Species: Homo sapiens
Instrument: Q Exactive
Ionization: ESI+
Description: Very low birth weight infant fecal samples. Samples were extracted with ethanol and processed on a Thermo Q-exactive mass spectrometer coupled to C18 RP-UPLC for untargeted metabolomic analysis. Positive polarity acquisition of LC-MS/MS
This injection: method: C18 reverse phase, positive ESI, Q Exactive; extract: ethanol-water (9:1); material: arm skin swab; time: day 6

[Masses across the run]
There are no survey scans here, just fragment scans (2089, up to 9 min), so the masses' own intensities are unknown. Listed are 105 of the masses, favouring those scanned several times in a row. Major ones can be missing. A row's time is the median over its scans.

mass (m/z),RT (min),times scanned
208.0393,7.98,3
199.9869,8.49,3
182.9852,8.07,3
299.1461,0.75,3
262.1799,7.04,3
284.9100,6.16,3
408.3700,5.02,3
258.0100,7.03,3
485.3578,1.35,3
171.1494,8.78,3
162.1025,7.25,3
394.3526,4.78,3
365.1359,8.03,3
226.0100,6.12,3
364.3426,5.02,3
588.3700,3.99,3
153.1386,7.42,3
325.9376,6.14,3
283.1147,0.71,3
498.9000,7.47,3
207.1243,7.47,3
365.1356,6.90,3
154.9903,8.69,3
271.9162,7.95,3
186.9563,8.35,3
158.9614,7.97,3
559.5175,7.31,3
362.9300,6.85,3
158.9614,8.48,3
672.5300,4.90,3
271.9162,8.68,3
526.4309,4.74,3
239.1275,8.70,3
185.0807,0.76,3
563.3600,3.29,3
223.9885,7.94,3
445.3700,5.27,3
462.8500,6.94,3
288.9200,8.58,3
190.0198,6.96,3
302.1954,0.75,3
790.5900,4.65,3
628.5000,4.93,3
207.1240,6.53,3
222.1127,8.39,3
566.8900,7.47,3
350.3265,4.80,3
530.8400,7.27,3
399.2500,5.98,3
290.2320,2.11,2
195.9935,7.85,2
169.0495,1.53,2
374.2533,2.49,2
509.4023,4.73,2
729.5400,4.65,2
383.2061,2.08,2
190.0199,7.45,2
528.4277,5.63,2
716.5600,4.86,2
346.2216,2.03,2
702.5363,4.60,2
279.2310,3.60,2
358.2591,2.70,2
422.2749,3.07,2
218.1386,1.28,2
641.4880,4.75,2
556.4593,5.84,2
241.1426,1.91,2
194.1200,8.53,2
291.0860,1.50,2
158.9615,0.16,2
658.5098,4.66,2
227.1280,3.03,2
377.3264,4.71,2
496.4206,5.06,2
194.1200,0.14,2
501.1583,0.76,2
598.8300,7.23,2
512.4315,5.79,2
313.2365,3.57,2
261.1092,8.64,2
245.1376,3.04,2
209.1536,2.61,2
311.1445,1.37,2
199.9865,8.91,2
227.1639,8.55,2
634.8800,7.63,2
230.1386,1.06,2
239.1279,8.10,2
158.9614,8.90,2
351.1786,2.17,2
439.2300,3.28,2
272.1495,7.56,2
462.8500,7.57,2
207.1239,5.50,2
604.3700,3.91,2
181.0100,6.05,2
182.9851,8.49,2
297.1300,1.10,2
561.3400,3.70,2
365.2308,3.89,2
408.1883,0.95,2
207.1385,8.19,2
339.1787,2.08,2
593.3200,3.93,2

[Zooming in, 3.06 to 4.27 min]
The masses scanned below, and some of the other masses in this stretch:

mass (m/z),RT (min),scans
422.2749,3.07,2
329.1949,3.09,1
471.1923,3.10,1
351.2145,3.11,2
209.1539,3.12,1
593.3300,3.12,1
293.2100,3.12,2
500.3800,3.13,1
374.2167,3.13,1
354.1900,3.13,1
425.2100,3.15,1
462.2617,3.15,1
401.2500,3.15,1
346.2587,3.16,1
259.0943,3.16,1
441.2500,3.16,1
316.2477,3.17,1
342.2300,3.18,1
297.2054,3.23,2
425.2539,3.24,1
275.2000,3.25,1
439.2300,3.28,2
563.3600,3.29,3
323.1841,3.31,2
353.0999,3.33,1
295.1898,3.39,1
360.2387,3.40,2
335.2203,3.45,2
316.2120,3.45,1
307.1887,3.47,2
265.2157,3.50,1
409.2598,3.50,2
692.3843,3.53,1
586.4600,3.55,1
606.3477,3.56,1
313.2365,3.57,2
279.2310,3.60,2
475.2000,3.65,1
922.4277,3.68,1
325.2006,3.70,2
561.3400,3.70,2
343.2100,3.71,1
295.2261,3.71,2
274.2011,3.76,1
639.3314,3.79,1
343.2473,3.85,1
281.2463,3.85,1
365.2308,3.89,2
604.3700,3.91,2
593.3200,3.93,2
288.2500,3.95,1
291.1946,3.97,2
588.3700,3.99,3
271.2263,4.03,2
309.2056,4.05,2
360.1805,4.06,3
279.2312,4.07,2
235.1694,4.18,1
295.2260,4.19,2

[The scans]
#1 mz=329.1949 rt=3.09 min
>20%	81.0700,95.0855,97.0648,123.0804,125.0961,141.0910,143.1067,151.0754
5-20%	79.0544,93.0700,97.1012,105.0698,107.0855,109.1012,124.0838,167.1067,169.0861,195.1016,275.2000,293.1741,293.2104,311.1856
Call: Precursor loses H2O to 311.1856, 2 H2O to 293.1741. Fragments: 151.0754 C9H11O2+, 143.1067 C8H15O2+, 141.0910 C8H13O2+, 97.0648 C6H9O+, 95.0855 C7H11+, 81.0700 C6H9+. Likely formula C17H28O6 ([M+H]+, ion C17H29O6+). Confidence 0.80.

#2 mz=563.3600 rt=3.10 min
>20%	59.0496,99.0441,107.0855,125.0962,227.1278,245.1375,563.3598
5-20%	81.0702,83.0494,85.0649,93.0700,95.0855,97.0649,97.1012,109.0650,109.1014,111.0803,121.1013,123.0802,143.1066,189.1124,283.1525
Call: Low-mass fragments fit 107.0855 C8H11+, 97.1012 C7H13+, 95.0855 C7H11+, 81.0702 C6H9+, 59.0496 C3H7O+. Formula candidates: C32H51O8+ 0.26. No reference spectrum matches.

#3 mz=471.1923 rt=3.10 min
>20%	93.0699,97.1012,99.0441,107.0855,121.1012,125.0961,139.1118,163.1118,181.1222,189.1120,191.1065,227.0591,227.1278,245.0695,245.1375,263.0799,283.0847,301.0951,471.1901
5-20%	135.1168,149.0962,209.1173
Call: Low-mass fragments fit 135.1168 C10H15+, 107.0855 C8H11+, 97.1012 C7H13+, 93.0699 C7H9+. No formula scored well. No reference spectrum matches.

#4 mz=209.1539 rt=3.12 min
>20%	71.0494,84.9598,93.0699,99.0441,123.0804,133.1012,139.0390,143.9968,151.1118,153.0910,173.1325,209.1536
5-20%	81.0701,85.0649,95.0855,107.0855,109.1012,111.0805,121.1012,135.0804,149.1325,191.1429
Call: Precursor loses H2O to 191.1429, 2 H2O to 173.1325, C4H8 to 153.0910, C2H4O2 to 149.1325. Fragment formulas: 151.1118 C10H15O+, 99.0441 C5H7O2+. Likely formula C13H20O2 ([M+H]+, ion C13H21O2+). Confidence 0.77.
Structure candidates for C13H20O2 [M+H]+, most likely first: CC(=O)C=CC12OC1(C)CCCC2(C)C, p=0.11; 3,5,5-trimethyl-4-(3-oxobutyl)cyclohex-2-en-1-one, CC(=O)CCC1C(C)=CC(=O)CC1(C)C, p=0.09; not listed, p=0.80

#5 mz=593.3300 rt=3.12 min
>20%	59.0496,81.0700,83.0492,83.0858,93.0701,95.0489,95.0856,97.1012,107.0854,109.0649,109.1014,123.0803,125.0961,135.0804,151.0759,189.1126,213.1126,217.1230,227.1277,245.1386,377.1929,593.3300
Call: Ion formula probably C30H50NaO10+. This ion alone may not settle the call. Confidence 0.74.

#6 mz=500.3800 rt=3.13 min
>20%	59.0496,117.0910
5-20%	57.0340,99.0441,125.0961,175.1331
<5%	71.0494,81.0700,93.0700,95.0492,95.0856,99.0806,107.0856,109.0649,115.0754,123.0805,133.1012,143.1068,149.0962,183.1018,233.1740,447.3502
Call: Fragment formulas: 175.1331 C9H19O3+, 117.0910 C6H13O2+, 59.0496 C3H7O+. [M+NH4]+ of C24H50O9; best candidate, uncertain: PPG (8), CC(O)COC(C)COC(C)COC(C)COC(C)COC(C)COC(C)COC(C)CO. Confidence 0.59.
Structure candidates for C24H50O9 [M+NH4]+, most likely first: PPG (8), CC(O)COC(C)COC(C)COC(C)COC(C)COC(C)COC(C)COC(C)CO, p=0.59; CC(O)COC(C)COC(C)COC(C)COCC(C)OCC(C)OCC(C)OCC(C)O, p=0.08; not listed, p=0.33

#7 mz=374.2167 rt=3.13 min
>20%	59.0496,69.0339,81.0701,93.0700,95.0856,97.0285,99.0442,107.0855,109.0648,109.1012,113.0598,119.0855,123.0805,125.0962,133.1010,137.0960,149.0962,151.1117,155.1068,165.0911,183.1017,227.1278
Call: Fragments: 183.1017 C10H15O3+, 97.0285 C5H5O2+. Likely formula C18H28O7 ([M+NH4]+, ion C18H32NO7+). Confidence 0.78.

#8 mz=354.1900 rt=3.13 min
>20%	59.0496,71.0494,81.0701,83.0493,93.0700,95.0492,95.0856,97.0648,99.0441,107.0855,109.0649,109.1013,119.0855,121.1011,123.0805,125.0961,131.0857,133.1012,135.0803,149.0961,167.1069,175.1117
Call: Formula candidates: C18H28NO6+ 0.66. Under C18H28NO6+: peaks explained: 99.0441 C5H7O2+, 93.0700 C7H9+. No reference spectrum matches. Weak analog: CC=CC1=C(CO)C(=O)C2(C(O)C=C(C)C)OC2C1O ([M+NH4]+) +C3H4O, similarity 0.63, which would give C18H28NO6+.

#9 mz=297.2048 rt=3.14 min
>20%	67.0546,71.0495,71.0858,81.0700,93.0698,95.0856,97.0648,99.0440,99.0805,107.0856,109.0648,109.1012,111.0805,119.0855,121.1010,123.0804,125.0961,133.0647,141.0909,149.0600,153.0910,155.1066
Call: Ion formula probably C17H29O4+. A better scan would help confirm this. Confidence 0.89.

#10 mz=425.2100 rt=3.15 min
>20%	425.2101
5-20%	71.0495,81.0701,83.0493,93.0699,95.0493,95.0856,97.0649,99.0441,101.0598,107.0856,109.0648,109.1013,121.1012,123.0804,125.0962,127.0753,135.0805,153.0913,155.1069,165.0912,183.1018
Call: Low-mass fragments fit 109.1013 C8H13+, 107.0856 C8H11+, 95.0856 C7H11+, 81.0701 C6H9+, 71.0495 C4H7O+. No formula scored well. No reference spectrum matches.

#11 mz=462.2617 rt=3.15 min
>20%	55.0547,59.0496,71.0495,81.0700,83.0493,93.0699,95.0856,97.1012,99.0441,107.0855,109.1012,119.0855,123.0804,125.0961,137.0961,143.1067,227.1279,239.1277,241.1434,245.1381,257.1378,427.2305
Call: Low-mass fragments fit 119.0855 C9H11+, 107.0855 C8H11+, 95.0856 C7H11+, 71.0495 C4H7O+, 59.0496 C3H7O+. No formula scored well. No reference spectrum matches.

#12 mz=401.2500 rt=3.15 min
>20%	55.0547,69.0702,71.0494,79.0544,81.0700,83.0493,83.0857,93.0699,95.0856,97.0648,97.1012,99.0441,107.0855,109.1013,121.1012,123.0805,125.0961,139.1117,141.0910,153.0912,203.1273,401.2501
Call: Assigned ions: 139.1117 C9H15O+, 99.0441 C5H7O2+, 97.1012 C7H13+, 81.0700 C6H9+. Likely formula C21H36O7 ([M+H]+, ion C21H37O7+). Confidence 0.74.
Structure candidates for C21H36O7 [M+H]+, most likely first: Bonactin, CCC(O)CC1CCC(C(C)C(=O)OC(C)CC2CCC(C(C)C(=O)O)O2)O1, p=0.10; not listed, p=0.90

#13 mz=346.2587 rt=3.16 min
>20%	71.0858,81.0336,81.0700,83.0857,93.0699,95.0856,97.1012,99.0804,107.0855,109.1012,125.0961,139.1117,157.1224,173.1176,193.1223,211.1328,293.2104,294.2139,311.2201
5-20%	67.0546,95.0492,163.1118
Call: Fragment formulas: 293.2104 C18H29O3+, 157.1224 C9H17O2+. Likely formula C18H32O5 ([M+NH4]+, ion C18H36NO5+). Confidence 0.99.

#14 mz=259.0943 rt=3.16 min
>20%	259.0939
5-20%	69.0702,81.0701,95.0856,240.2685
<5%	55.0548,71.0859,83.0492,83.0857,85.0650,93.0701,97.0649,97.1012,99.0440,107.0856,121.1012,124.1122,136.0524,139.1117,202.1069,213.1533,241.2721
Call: Likely formula C13H16O4 ([M+Na]+, ion C13H16NaO4+). Confidence 0.83.

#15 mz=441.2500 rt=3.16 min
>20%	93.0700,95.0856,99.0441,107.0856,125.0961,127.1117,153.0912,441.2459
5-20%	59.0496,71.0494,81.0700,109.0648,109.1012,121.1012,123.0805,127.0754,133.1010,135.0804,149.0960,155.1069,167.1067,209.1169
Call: Ion formula probably C23H37O8+. Possibly formed in the source. Confidence 0.56.

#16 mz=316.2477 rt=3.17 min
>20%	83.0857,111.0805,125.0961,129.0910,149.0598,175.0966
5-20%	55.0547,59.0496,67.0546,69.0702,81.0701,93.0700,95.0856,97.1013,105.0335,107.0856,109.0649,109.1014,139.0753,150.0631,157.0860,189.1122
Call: Ion formula probably C17H34NO4+. A better scan would help confirm this. Confidence 0.88.

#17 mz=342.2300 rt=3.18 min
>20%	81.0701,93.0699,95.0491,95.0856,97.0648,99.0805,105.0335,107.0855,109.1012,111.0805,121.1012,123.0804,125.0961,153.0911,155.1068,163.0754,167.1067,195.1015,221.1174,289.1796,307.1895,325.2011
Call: Low-mass fragments fit 109.1012 C8H13+, 107.0855 C8H11+, 95.0856 C7H11+, 93.0699 C7H9+, 81.0701 C6H9+. No formula scored well. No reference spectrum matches.

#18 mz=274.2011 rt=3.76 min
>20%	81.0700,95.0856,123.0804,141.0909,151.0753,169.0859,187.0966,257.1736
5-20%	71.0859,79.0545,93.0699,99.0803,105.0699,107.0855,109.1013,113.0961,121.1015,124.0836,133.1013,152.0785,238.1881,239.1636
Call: Precursor loses NH3 to 257.1736, H2O + NH3 to 239.1636. Likely formula C14H24O4 ([M+NH4]+, ion C14H28NO4+). Confidence 0.98.

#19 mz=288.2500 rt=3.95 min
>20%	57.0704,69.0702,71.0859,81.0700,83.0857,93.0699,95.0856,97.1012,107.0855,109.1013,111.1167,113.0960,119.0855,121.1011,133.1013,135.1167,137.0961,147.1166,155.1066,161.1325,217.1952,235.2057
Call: Low-mass fragments fit 83.0857 C6H11+, 81.0700 C6H9+, 71.0859 C5H11+, 69.0702 C5H9+, 57.0704 C4H9+. No formula scored well. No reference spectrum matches.

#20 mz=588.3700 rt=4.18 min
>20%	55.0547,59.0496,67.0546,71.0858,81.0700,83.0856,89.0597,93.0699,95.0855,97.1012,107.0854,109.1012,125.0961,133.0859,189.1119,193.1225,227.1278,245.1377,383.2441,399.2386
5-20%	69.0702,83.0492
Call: Assigned ions: 227.1278 C12H19O4+, 189.1119 C9H17O4+, 109.1012 C8H13+, 97.1012 C7H13+, 89.0597 C4H9O2+, 59.0496 C3H7O+. Ion formula probably C30H54NO10+.

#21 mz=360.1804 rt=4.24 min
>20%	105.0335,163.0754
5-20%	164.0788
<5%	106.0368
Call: Peaks explained: 163.0754 C10H11O2+, 105.0335 C7H5O+. [M+NH4]+ of C20H22O5; best candidate, uncertain: Di(propylene glycol) dibenzoate, CC(COCC(C)OC(=O)c1ccccc1)OC(=O)c1ccccc1. Confidence 0.63. Class: Benzene and substituted derivatives.
Structure candidates for C20H22O5 [M+NH4]+, most likely first: Di(propylene glycol) dibenzoate, CC(COCC(C)OC(=O)c1ccccc1)OC(=O)c1ccccc1, p=0.63; 2-(2-benzoyloxypropoxy)propyl benzoate, CC(COC(=O)c1ccccc1)OCC(C)OC(=O)c1ccccc1, p=0.14; 2-(1-benzoyloxypropan-2-yloxy)propyl benzoate, CC(COC(=O)c1ccccc1)OC(C)COC(=O)c1ccccc1, p=0.06; 3-(3-benzoyloxypropoxy)propyl benzoate, O=C(OCCCOCCCOC(=O)c1ccccc1)c1ccccc1, p=0.04; not listed, p=0.13

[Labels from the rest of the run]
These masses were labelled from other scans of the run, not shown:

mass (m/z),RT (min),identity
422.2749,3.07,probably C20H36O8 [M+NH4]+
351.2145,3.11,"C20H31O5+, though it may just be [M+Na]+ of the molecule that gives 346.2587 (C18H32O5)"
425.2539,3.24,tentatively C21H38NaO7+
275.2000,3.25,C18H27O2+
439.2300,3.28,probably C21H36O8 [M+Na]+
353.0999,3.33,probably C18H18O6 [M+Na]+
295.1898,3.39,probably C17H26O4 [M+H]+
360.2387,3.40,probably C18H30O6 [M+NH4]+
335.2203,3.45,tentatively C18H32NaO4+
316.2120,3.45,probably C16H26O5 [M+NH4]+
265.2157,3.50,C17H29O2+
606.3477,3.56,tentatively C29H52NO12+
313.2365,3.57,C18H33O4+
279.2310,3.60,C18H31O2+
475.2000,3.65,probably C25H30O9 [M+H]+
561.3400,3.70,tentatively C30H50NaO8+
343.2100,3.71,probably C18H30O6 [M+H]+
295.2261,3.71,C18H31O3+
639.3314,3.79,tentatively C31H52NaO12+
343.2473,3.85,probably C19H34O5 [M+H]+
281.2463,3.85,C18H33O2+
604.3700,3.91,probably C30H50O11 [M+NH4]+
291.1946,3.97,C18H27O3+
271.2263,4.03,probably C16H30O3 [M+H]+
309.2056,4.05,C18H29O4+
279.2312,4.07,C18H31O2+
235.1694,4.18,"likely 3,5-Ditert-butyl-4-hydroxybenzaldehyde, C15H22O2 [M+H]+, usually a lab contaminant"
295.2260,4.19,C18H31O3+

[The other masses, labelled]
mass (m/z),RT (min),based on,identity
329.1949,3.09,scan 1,probably C17H28O6 [M+H]+
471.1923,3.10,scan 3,unknown
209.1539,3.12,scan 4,probably C13H20O2 [M+H]+
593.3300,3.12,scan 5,tentatively C30H50NaO10+
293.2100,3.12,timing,probably [M+H-2H2O]+ of the molecule that gives 346.2587 (C18H32O5)
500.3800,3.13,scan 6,"tentatively PPG (8), C24H50O9 [M+NH4]+, usually a lab contaminant"
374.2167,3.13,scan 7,probably C18H28O7 [M+NH4]+
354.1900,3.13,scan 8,unknown
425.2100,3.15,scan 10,unknown
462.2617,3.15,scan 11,unknown
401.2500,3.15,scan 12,probably C21H36O7 [M+H]+
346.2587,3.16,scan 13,probably C18H32O5 [M+NH4]+
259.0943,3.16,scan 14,probably C13H16O4 [M+Na]+
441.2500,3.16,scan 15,tentatively C23H37O8+
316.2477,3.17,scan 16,tentatively C17H34NO4+
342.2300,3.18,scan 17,unknown
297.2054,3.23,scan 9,tentatively C17H29O4+
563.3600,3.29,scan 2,unknown
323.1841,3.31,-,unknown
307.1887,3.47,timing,probably [M+H-2H2O]+ of the molecule that gives 360.2387 (C18H30O6)
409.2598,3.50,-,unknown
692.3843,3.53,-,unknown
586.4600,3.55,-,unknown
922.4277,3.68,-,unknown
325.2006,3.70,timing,probably [M+H-H2O]+ of the molecule that gives 343.2100 (C18H30O6)
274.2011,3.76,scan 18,probably C14H24O4 [M+NH4]+
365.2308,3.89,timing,probably [M+Na]+ of the molecule that gives 343.2473 (C19H34O5)
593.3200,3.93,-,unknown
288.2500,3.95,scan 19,unknown
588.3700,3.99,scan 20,tentatively C30H54NO10+
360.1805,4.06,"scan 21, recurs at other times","tentatively Di(propylene glycol) dibenzoate, C20H22O5 [M+NH4]+, usually a lab contaminant (perhaps background, or a peak's tail)"

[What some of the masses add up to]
- At 3.16 min, 2 masses probably come from one molecule, C18H32O5: 346.2587 [M+NH4]+ and 293.2100 [M+H-2H2O]+.
- At 3.40 min, 2 masses probably come from one molecule, C18H30O6: 360.2387 [M+NH4]+ and 307.1887 [M+H-2H2O]+.
- At 3.71 min, 2 masses probably come from one molecule, C18H30O6: 343.2100 [M+H]+ and 325.2006 [M+H-H2O]+.
- At 3.85 min, 2 masses probably come from one molecule, C19H34O5: 343.2473 [M+H]+ and 365.2308 [M+Na]+.